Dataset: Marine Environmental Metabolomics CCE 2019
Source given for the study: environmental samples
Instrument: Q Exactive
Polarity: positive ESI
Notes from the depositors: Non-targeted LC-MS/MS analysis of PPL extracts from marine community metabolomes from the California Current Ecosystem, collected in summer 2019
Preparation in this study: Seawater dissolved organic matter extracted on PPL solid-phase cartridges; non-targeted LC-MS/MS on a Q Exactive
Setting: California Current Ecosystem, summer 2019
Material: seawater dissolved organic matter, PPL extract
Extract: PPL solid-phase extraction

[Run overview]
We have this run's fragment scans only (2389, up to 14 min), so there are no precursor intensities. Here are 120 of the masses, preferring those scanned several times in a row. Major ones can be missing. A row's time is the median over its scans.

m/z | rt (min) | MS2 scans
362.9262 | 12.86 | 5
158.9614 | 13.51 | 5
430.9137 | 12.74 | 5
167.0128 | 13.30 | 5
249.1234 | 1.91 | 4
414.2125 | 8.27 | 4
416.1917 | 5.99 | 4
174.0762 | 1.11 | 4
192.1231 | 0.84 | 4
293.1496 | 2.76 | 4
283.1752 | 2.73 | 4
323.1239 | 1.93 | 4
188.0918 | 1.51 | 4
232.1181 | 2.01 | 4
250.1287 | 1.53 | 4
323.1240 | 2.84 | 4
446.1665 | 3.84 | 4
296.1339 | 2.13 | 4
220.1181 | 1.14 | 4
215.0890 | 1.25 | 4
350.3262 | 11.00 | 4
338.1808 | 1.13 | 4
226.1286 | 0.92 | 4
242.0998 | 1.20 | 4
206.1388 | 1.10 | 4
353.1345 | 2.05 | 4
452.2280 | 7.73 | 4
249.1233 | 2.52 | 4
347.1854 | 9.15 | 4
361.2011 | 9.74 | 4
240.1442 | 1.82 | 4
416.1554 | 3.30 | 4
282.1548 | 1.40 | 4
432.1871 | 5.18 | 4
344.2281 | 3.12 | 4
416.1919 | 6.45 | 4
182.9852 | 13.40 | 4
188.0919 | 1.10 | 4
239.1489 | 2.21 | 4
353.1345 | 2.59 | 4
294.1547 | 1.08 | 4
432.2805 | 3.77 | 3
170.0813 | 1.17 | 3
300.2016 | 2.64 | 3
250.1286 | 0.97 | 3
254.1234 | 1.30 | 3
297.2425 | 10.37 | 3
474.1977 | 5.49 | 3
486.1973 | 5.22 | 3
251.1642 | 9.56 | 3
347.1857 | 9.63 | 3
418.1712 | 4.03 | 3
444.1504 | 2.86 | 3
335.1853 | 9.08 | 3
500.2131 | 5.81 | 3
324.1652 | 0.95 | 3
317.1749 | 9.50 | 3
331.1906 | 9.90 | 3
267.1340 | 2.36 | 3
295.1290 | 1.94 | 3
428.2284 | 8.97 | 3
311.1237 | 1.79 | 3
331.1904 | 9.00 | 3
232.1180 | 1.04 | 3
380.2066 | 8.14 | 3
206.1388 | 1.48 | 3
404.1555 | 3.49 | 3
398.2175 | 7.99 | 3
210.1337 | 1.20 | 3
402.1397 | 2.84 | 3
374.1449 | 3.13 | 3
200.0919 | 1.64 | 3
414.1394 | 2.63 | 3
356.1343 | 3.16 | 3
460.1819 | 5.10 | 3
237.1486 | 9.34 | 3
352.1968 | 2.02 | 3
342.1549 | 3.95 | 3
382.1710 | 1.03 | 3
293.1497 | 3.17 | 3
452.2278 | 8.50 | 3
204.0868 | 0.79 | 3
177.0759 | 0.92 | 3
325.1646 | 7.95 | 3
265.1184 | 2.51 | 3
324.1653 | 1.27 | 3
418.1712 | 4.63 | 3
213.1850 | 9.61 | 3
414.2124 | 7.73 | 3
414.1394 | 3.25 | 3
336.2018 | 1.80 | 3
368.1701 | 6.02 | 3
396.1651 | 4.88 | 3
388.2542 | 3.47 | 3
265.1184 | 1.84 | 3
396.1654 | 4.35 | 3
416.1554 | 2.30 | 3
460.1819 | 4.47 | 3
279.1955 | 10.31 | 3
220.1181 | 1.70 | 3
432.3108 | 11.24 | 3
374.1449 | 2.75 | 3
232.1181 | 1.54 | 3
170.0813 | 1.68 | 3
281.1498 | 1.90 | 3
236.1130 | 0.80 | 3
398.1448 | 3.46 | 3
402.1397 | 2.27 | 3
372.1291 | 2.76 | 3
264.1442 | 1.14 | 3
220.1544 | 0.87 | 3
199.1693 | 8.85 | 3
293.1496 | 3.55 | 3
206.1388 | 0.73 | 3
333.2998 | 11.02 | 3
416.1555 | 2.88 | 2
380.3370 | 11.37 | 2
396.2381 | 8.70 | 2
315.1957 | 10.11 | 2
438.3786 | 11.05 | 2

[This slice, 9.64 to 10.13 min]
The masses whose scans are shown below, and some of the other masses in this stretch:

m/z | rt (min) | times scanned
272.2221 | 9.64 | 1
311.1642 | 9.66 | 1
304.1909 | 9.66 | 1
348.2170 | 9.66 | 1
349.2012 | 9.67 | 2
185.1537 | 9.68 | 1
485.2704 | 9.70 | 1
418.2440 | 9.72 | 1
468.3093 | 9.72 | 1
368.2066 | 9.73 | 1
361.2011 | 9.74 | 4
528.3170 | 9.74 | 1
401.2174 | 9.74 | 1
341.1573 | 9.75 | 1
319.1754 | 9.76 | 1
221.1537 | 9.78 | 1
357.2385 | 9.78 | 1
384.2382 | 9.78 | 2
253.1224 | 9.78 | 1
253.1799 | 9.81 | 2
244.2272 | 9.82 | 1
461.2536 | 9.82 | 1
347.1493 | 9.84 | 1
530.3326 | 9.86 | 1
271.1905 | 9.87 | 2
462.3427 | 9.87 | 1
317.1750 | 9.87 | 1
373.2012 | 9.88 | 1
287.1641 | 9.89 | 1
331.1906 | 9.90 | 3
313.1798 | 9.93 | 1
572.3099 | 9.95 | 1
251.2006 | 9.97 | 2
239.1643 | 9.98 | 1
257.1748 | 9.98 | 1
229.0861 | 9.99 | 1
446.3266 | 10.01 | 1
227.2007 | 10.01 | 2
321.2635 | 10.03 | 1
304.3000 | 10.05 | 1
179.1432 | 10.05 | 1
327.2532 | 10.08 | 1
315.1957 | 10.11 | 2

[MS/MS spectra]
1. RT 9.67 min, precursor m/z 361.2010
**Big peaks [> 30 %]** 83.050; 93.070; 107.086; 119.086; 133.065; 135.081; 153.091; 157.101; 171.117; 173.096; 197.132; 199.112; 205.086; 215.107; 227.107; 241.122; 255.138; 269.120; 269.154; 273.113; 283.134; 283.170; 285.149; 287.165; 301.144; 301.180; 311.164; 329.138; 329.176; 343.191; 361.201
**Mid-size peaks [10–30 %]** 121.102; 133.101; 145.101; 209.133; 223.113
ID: Composition C21H29O5+; not identified further.
Annotated peaks: 361.201 C21H29O5+ precursor; 343.191 C21H27O4+ (loss of H2O); 329.176 C20H25O4+ (loss of CH4O); 301.180 C19H25O3+ (loss of C2H4O2); 301.144 C18H21O4+ (loss of C3H8O); 287.165 C18H23O3+ (loss of C3H6O2); 285.149 C18H21O3+ (loss of C3H8O2); 283.170 C19H23O2+ (loss of C2H6O3); 283.134 C18H19O3+; 273.113 C16H17O4+ (loss of C5H12O); 269.154 C18H21O2+ (loss of C3H8O3); 255.138 C17H19O2+; 241.122 C16H17O2+; 227.107 C15H15O2+; 215.107 C14H15O2+; 209.133 C16H17+; 205.086 C12H13O3+; 199.112 C14H15O+; 197.132 C15H17+; 173.096 C12H13O+; 171.117 C13H15+; 157.101 C12H13+; 153.091 C9H13O2+; 145.101 C11H13+; 135.081 C9H11O+; 133.101 C10H13+; 133.065 C9H9O+; 121.102 C9H13+; 119.086 C9H11+; 107.086 C8H11+; 93.070 C7H9+; 83.050 C5H7O+

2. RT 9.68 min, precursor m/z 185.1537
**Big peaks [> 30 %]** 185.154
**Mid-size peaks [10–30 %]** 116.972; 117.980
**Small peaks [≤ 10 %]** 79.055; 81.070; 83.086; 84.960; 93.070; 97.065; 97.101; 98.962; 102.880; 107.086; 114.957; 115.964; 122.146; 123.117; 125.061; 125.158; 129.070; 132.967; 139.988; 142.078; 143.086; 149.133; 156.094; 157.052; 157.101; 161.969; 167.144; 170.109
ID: C11H21O2+; most likely C11H20O2 as [M+H]+. No structure assigned.

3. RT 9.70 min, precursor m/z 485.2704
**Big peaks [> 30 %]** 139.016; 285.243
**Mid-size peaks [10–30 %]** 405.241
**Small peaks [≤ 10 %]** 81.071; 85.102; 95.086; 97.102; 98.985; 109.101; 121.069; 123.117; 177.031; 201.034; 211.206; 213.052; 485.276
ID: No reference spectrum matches. No confident formula. By mass alone: 95.086 C7H11+, 81.071 C6H9+.

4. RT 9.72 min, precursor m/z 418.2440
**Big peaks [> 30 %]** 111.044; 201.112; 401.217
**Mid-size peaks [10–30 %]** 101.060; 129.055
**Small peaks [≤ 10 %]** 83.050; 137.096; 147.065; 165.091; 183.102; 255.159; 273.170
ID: Composition C20H36NO8+; not identified further. Likely class: Carboxylic acids and derivatives.
Annotated peaks: 201.112 C10H17O4+; 183.102 C10H15O3+; 147.065 C6H11O4+; 129.055 C6H9O3+; 111.044 C6H7O2+; 101.060 C5H9O2+; 83.050 C5H7O+

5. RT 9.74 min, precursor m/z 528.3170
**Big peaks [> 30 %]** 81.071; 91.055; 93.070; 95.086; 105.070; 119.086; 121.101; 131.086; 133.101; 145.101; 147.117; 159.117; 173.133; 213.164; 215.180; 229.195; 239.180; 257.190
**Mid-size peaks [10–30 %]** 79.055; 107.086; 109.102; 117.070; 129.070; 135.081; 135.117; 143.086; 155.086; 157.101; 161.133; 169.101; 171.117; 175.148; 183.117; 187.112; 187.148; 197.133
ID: Ion formula probably C27H46NO9+.
Annotated peaks: 257.190 C18H25O+; 239.180 C18H23+; 229.195 C17H25+; 215.180 C16H23+; 213.164 C16H21+; 197.133 C15H17+; 187.148 C14H19+; 187.112 C13H15O+; 183.117 C14H15+; 175.148 C13H19+; 173.133 C13H17+; 171.117 C13H15+; 169.101 C13H13+; 161.133 C12H17+; 159.117 C12H15+; 157.101 C12H13+; 155.086 C12H11+; 147.117 C11H15+; 145.101 C11H13+; 143.086 C11H11+; 135.117 C10H15+; 135.081 C9H11O+; 133.101 C10H13+; 131.086 C10H11+; 129.070 C10H9+; 121.101 C9H13+; 119.086 C9H11+; 117.070 C9H9+; 109.102 C8H13+; 107.086 C8H11+; 105.070 C8H9+; 95.086 C7H11+; 93.070 C7H9+; 91.055 C7H7+; 81.071 C6H9+; 79.055 C6H7+

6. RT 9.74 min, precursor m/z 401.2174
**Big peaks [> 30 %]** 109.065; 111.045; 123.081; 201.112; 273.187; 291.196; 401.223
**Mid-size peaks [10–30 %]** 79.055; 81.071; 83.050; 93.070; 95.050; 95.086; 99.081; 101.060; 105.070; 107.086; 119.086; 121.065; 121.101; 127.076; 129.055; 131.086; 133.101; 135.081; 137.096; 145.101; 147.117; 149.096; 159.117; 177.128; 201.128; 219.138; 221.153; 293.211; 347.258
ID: The ion at 201.112 would be the monomer if this is a proton-bound dimer. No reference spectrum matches. No confident formula. By mass alone: 159.117 C12H15+, 149.096 C10H13O+, 147.117 C11H15+, 137.096 C9H13O+, 135.081 C9H11O+, 133.101 C10H13+, 131.086 C10H11+, 129.055 C6H9O3+, 127.076 C7H11O2+, 123.081 C8H11O+, 121.101 C9H13+, 121.065 C8H9O+, 119.086 C9H11+, 111.045 C6H7O2+, 109.065 C7H9O+, 107.086 C8H11+, 105.070 C8H9+, 101.060 C5H9O2+, 99.081 C6H11O+, 95.086 C7H11+, 95.050 C6H7O+, 93.070 C7H9+, 83.050 C5H7O+, 81.071 C6H9+, 79.055 C6H7+.

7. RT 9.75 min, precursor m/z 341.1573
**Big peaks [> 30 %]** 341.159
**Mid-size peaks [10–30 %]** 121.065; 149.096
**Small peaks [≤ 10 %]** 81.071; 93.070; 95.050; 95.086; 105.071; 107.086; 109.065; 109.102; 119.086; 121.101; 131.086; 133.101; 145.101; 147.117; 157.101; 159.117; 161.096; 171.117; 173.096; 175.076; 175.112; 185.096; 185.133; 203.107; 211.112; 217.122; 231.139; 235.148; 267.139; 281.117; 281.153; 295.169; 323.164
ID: C15H26NaO7+; most likely C15H26O7 as [M+Na]+. No structure assigned. Likely class: Carboxylic acids and derivatives. Another ion of the same compound would help confirm this.
Annotated peaks: 341.159 C15H26NaO7+ precursor; 217.122 C14H17O2+; 203.107 C13H15O2+; 185.133 C14H17+; 185.096 C13H13O+; 175.112 C12H15O+; 175.076 C11H11O2+; 173.096 C12H13O+; 171.117 C13H15+; 161.096 C11H13O+; 159.117 C12H15+; 157.101 C12H13+; 149.096 C10H13O+; 147.117 C11H15+; 145.101 C11H13+; 133.101 C10H13+; 131.086 C10H11+; 121.101 C9H13+; 121.065 C8H9O+; 119.086 C9H11+; 109.102 C8H13+; 109.065 C7H9O+; 107.086 C8H11+; 105.071 C8H9+; 95.086 C7H11+; 95.050 C6H7O+; 93.070 C7H9+; 81.071 C6H9+

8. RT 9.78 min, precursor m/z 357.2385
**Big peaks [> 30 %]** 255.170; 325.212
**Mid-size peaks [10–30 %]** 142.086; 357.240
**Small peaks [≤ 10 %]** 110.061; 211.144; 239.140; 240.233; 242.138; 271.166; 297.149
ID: Ion formula probably C18H33N2O5+. This scan alone may not settle the call.

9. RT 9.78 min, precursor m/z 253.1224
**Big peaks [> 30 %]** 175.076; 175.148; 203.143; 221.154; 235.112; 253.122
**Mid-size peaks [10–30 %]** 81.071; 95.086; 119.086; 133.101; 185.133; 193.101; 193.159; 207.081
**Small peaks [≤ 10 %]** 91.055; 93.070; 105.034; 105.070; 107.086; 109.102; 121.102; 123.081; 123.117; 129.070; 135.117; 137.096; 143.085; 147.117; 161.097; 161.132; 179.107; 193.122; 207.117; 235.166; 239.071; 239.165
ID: C17H17O2+; most likely C17H16O2 as [M+H]+. No structure assigned.
Annotated peaks: 253.122 C17H17O2+ precursor; 235.112 C17H15O+ (loss of H2O); 207.117 C16H15+ (loss of CH2O2); 207.081 C15H11O+ (loss of C2H6O); 193.101 C15H13+ (loss of C2H4O2); 175.076 C11H11O2+ (loss of C6H6); 161.097 C11H13O+ (loss of C6H4O); 137.096 C9H13O+; 133.101 C10H13+; 129.070 C10H9+; 123.081 C8H11O+; 121.102 C9H13+; 119.086 C9H11+; 107.086 C8H11+; 105.070 C8H9+; 105.034 C7H5O+; 95.086 C7H11+; 93.070 C7H9+; 91.055 C7H7+; 81.071 C6H9+

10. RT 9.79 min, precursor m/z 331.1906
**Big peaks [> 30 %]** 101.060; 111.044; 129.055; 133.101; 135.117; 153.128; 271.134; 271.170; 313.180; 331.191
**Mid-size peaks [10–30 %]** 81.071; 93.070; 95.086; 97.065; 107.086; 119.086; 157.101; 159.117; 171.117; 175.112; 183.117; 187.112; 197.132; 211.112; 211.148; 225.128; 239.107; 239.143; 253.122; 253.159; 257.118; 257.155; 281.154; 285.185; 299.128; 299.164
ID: Composition C20H27O4+; not identified further.
Annotated peaks: 331.191 C20H27O4+ precursor; 313.180 C20H25O3+ (loss of H2O); 299.164 C19H23O3+ (loss of CH4O); 285.185 C19H25O2+ (loss of CH2O2); 281.154 C19H21O2+; 271.170 C18H23O2+ (loss of C2H4O2); 271.134 C17H19O3+ (loss of C3H8O); 257.155 C17H21O2+ (loss of C3H6O2); 257.118 C16H17O3+ (loss of C4H10O); 253.159 C18H21O+ (loss of C2H6O3); 239.143 C17H19O+ (loss of C3H8O3); 225.128 C16H17O+; 211.148 C16H19+; 211.112 C15H15O+; 197.132 C15H17+; 187.112 C13H15O+; 183.117 C14H15+; 175.112 C12H15O+; 171.117 C13H15+; 159.117 C12H15+; 157.101 C12H13+; 153.128 C10H17O+; 135.117 C10H15+; 133.101 C10H13+; 129.055 C6H9O3+; 119.086 C9H11+; 111.044 C6H7O2+; 107.086 C8H11+; 101.060 C5H9O2+; 97.065 C6H9O+; 95.086 C7H11+; 93.070 C7H9+; 81.071 C6H9+

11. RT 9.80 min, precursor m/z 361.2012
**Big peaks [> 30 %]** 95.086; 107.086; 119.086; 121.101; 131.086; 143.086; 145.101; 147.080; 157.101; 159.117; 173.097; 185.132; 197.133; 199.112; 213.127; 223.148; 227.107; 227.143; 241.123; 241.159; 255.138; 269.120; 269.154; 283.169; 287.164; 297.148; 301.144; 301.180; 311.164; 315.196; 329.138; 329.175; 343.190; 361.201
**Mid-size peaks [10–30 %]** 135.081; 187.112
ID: Composition C21H29O5+; not identified further.
Annotated peaks: 361.201 C21H29O5+ precursor; 329.175 C20H25O4+ (loss of CH4O); 315.196 C20H27O3+ (loss of CH2O2); 301.180 C19H25O3+ (loss of C2H4O2); 301.144 C18H21O4+ (loss of C3H8O); 287.164 C18H23O3+ (loss of C3H6O2); 283.169 C19H23O2+ (loss of C2H6O3); 269.154 C18H21O2+ (loss of C3H8O3); 255.138 C17H19O2+; 241.159 C17H21O+; 241.123 C16H17O2+; 227.107 C15H15O2+; 223.148 C17H19+; 199.112 C14H15O+; 197.133 C15H17+; 187.112 C13H15O+; 173.097 C12H13O+; 159.117 C12H15+; 157.101 C12H13+; 147.080 C10H11O+; 145.101 C11H13+; 143.086 C11H11+; 135.081 C9H11O+; 131.086 C10H11+; 121.101 C9H13+; 119.086 C9H11+; 107.086 C8H11+; 95.086 C7H11+

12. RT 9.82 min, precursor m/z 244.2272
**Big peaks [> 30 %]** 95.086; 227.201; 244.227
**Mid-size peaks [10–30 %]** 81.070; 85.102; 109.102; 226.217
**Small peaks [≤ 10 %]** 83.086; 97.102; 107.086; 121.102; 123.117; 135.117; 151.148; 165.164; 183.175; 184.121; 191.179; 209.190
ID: Tentatively N-lauroylethanolamine, CCCCCCCCCCCC(=O)NCCO or a related isomer (C14H29NO2, [M+H]+). Likely class: Organonitrogen compounds.
Annotated peaks: 244.227 C14H30NO2+ precursor; 227.201 C14H27O2+ (loss of NH3); 226.217 C14H28NO+ (loss of H2O); 191.179 C14H23+ (loss of 2 H2O + NH3); 183.175 C12H23O+ (loss of C2H7NO); 123.117 C9H15+; 109.102 C8H13+; 97.102 C7H13+; 95.086 C7H11+; 85.102 C6H13+; 83.086 C6H11+; 81.070 C6H9+

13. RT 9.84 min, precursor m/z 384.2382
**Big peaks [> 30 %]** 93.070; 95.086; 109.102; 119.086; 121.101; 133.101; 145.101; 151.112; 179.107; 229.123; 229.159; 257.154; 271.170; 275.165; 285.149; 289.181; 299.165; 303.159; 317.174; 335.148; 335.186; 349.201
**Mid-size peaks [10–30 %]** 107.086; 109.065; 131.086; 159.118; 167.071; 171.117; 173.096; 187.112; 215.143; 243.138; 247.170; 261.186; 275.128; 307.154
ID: C20H34NO6+; most likely C20H30O6 as [M+NH4]+. No structure assigned.
Annotated peaks: 349.201 C20H29O5+ (loss of H2O + NH3); 335.186 C19H27O5+; 307.154 C17H23O5+; 299.165 C19H23O3+; 289.181 C18H25O3+; 285.149 C18H21O3+; 275.165 C17H23O3+; 271.170 C18H23O2+; 261.186 C17H25O2+; 257.154 C17H21O2+; 247.170 C16H23O2+; 187.112 C13H15O+; 179.107 C11H15O2+; 173.096 C12H13O+; 171.117 C13H15+; 167.071 C9H11O3+; 159.118 C12H15+; 151.112 C10H15O+; 145.101 C11H13+; 133.101 C10H13+; 131.086 C10H11+; 121.101 C9H13+; 119.086 C9H11+; 109.102 C8H13+; 109.065 C7H9O+; 107.086 C8H11+; 95.086 C7H11+; 93.070 C7H9+

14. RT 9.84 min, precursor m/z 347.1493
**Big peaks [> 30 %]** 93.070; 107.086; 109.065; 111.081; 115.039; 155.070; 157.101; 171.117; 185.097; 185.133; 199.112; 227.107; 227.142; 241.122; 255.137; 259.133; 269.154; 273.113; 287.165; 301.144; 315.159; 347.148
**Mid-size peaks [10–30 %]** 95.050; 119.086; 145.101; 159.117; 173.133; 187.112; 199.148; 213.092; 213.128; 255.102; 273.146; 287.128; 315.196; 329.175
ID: C19H23O6+; most likely C19H22O6 as [M+H]+. No structure assigned.
Annotated peaks: 347.148 C19H23O6+ precursor; 301.144 C18H21O4+ (loss of CH2O2); 287.128 C17H19O4+ (loss of C2H4O2); 273.113 C16H17O4+ (loss of C3H6O2); 269.154 C18H21O2+ (loss of CH2O4); 259.133 C16H19O3+ (loss of C3H4O3); 255.102 C16H15O3+ (loss of C3H8O3); 241.122 C16H17O2+; 227.107 C15H15O2+; 213.128 C15H17O+; 213.092 C14H13O2+; 199.148 C15H19+; 199.112 C14H15O+; 187.112 C13H15O+; 185.133 C14H17+; 185.097 C13H13O+; 173.133 C13H17+; 171.117 C13H15+; 159.117 C12H15+; 157.101 C12H13+; 155.070 C8H11O3+; 145.101 C11H13+; 119.086 C9H11+; 115.039 C5H7O3+; 111.081 C7H11O+; 109.065 C7H9O+; 107.086 C8H11+; 95.050 C6H7O+; 93.070 C7H9+

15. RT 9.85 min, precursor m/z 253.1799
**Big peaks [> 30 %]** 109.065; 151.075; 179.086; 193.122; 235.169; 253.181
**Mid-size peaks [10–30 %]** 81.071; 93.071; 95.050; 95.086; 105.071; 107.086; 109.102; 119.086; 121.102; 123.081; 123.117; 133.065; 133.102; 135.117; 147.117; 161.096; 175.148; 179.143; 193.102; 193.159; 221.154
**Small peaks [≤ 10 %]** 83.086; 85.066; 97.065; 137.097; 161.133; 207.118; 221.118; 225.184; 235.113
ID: C15H25O3+; most likely C15H24O3 as [M+H]+. No structure assigned.
Annotated peaks: 253.181 C15H25O3+ precursor; 235.169 C15H23O2+ (loss of H2O); 221.154 C14H21O2+ (loss of CH4O); 193.159 C13H21O+ (loss of C2H4O2); 193.122 C12H17O2+ (loss of C3H8O); 179.143 C12H19O+ (loss of C3H6O2); 175.148 C13H19+ (loss of C2H6O3); 161.133 C12H17+ (loss of C3H8O3); 151.075 C9H11O2+; 147.117 C11H15+; 137.097 C9H13O+; 135.117 C10H15+; 133.102 C10H13+; 133.065 C9H9O+; 123.117 C9H15+; 123.081 C8H11O+; 121.102 C9H13+; 119.086 C9H11+; 109.102 C8H13+; 109.065 C7H9O+; 107.086 C8H11+; 105.071 C8H9+; 97.065 C6H9O+; 95.086 C7H11+; 95.050 C6H7O+; 93.071 C7H9+; 85.066 C5H9O+; 83.086 C6H11+; 81.071 C6H9+

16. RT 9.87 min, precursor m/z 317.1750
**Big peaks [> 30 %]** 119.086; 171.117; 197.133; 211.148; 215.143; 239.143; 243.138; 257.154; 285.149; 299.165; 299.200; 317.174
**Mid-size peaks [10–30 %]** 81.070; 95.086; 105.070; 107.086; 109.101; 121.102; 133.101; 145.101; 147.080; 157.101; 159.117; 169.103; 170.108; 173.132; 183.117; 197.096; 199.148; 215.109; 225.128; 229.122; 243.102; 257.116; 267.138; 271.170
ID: Composition C19H25O4+; not identified further.
Annotated peaks: 317.174 C19H25O4+ precursor; 299.165 C19H23O3+ (loss of H2O); 285.149 C18H21O3+ (loss of CH4O); 271.170 C18H23O2+ (loss of CH2O2); 267.138 C18H19O2+; 257.154 C17H21O2+ (loss of C2H4O2); 243.138 C16H19O2+ (loss of C3H6O2); 243.102 C15H15O3+ (loss of C4H10O); 239.143 C17H19O+ (loss of C2H6O3); 229.122 C15H17O2+ (loss of C4H8O2); 225.128 C16H17O+ (loss of C3H8O3); 215.143 C15H19O+; 211.148 C16H19+; 199.148 C15H19+; 197.133 C15H17+; 183.117 C14H15+; 173.132 C13H17+; 171.117 C13H15+; 169.103 C13H13+; 159.117 C12H15+; 157.101 C12H13+; 147.080 C10H11O+; 145.101 C11H13+; 133.101 C10H13+; 121.102 C9H13+; 119.086 C9H11+; 109.101 C8H13+; 107.086 C8H11+; 105.070 C8H9+; 95.086 C7H11+; 81.070 C6H9+

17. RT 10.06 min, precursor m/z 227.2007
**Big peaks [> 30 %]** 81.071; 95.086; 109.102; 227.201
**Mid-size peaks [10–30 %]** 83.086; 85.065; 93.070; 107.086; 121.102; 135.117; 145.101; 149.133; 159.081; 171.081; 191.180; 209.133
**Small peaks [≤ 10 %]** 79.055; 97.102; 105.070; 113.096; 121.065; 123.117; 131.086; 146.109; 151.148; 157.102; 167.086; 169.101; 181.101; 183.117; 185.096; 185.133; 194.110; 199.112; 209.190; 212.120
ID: Composition C14H27O2+; not identified further.
Annotated peaks: 227.201 C14H27O2+ precursor; 209.190 C14H25O+ (loss of H2O); 191.180 C14H23+ (loss of 2 H2O); 151.148 C11H19+ (loss of C3H8O2); 149.133 C11H17+; 123.117 C9H15+; 121.102 C9H13+; 113.096 C7H13O+; 109.102 C8H13+; 107.086 C8H11+; 105.070 C8H9+; 97.102 C7H13+; 95.086 C7H11+; 93.070 C7H9+; 85.065 C5H9O+; 83.086 C6H11+; 81.071 C6H9+; 79.055 C6H7+

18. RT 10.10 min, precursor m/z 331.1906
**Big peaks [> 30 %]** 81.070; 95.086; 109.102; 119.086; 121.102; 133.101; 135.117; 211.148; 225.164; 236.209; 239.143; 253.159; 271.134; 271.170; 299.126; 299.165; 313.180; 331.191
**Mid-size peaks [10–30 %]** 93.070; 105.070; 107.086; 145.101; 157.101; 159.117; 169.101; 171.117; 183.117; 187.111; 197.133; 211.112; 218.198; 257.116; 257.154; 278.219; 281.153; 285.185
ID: Composition C20H27O4+; not identified further.
Annotated peaks: 331.191 C20H27O4+ precursor; 313.180 C20H25O3+ (loss of H2O); 299.165 C19H23O3+ (loss of CH4O); 285.185 C19H25O2+ (loss of CH2O2); 271.170 C18H23O2+ (loss of C2H4O2); 271.134 C17H19O3+ (loss of C3H8O); 257.154 C17H21O2+ (loss of C3H6O2); 253.159 C18H21O+ (loss of C2H6O3); 239.143 C17H19O+ (loss of C3H8O3); 225.164 C17H21+; 211.148 C16H19+; 211.112 C15H15O+; 197.133 C15H17+; 183.117 C14H15+; 171.117 C13H15+; 169.101 C13H13+; 159.117 C12H15+; 157.101 C12H13+; 145.101 C11H13+; 135.117 C10H15+; 133.101 C10H13+; 121.102 C9H13+; 119.086 C9H11+; 109.102 C8H13+; 107.086 C8H11+; 105.070 C8H9+; 95.086 C7H11+; 93.070 C7H9+; 81.070 C6H9+

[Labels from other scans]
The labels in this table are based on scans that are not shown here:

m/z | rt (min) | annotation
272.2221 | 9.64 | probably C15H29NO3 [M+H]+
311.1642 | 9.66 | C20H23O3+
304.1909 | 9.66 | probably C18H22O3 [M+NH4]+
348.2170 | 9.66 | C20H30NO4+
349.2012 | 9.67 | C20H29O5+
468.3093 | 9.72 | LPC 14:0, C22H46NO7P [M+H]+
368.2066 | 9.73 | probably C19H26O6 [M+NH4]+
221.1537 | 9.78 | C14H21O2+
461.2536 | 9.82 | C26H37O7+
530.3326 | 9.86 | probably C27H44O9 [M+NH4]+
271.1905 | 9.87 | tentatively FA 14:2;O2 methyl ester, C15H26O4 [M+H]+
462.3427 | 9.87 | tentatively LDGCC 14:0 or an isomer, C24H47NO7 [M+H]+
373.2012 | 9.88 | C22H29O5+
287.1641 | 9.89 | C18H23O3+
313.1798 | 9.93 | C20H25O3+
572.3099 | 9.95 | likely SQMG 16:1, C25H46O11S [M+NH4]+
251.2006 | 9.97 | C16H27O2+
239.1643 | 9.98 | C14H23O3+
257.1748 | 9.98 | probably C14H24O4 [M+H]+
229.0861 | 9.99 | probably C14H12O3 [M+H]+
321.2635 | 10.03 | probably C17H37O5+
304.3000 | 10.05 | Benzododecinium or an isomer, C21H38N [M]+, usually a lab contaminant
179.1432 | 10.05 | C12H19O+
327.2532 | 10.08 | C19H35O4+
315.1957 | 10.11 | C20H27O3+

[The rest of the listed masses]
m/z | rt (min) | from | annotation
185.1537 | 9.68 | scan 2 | probably C11H20O2 [M+H]+
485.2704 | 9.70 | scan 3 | unknown
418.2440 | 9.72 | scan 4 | C20H36NO8+
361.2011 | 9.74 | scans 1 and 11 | C21H29O5+
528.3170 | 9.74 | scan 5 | tentatively C27H46NO9+
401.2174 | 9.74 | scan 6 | unknown
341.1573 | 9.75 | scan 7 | probably C15H26O7 [M+Na]+
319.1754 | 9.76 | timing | probably [M+H]+ of the molecule that gives 341.1573 (C15H26O7)
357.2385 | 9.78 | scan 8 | tentatively C18H33N2O5+
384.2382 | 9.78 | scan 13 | probably C20H30O6 [M+NH4]+
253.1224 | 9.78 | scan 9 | probably C17H16O2 [M+H]+
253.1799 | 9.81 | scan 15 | probably C15H24O3 [M+H]+
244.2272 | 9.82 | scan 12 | tentatively N-lauroylethanolamine or an isomer, C14H29NO2 [M+H]+
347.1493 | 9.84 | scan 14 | probably C19H22O6 [M+H]+
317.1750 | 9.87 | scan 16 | C19H25O4+
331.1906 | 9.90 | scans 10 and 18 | C20H27O4+
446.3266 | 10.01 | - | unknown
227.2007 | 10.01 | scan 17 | C14H27O2+

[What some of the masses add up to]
- At 9.75 min, 2 masses probably come from one molecule, C15H26O7: 341.1573 [M+Na]+ and 319.1754 [M+H]+.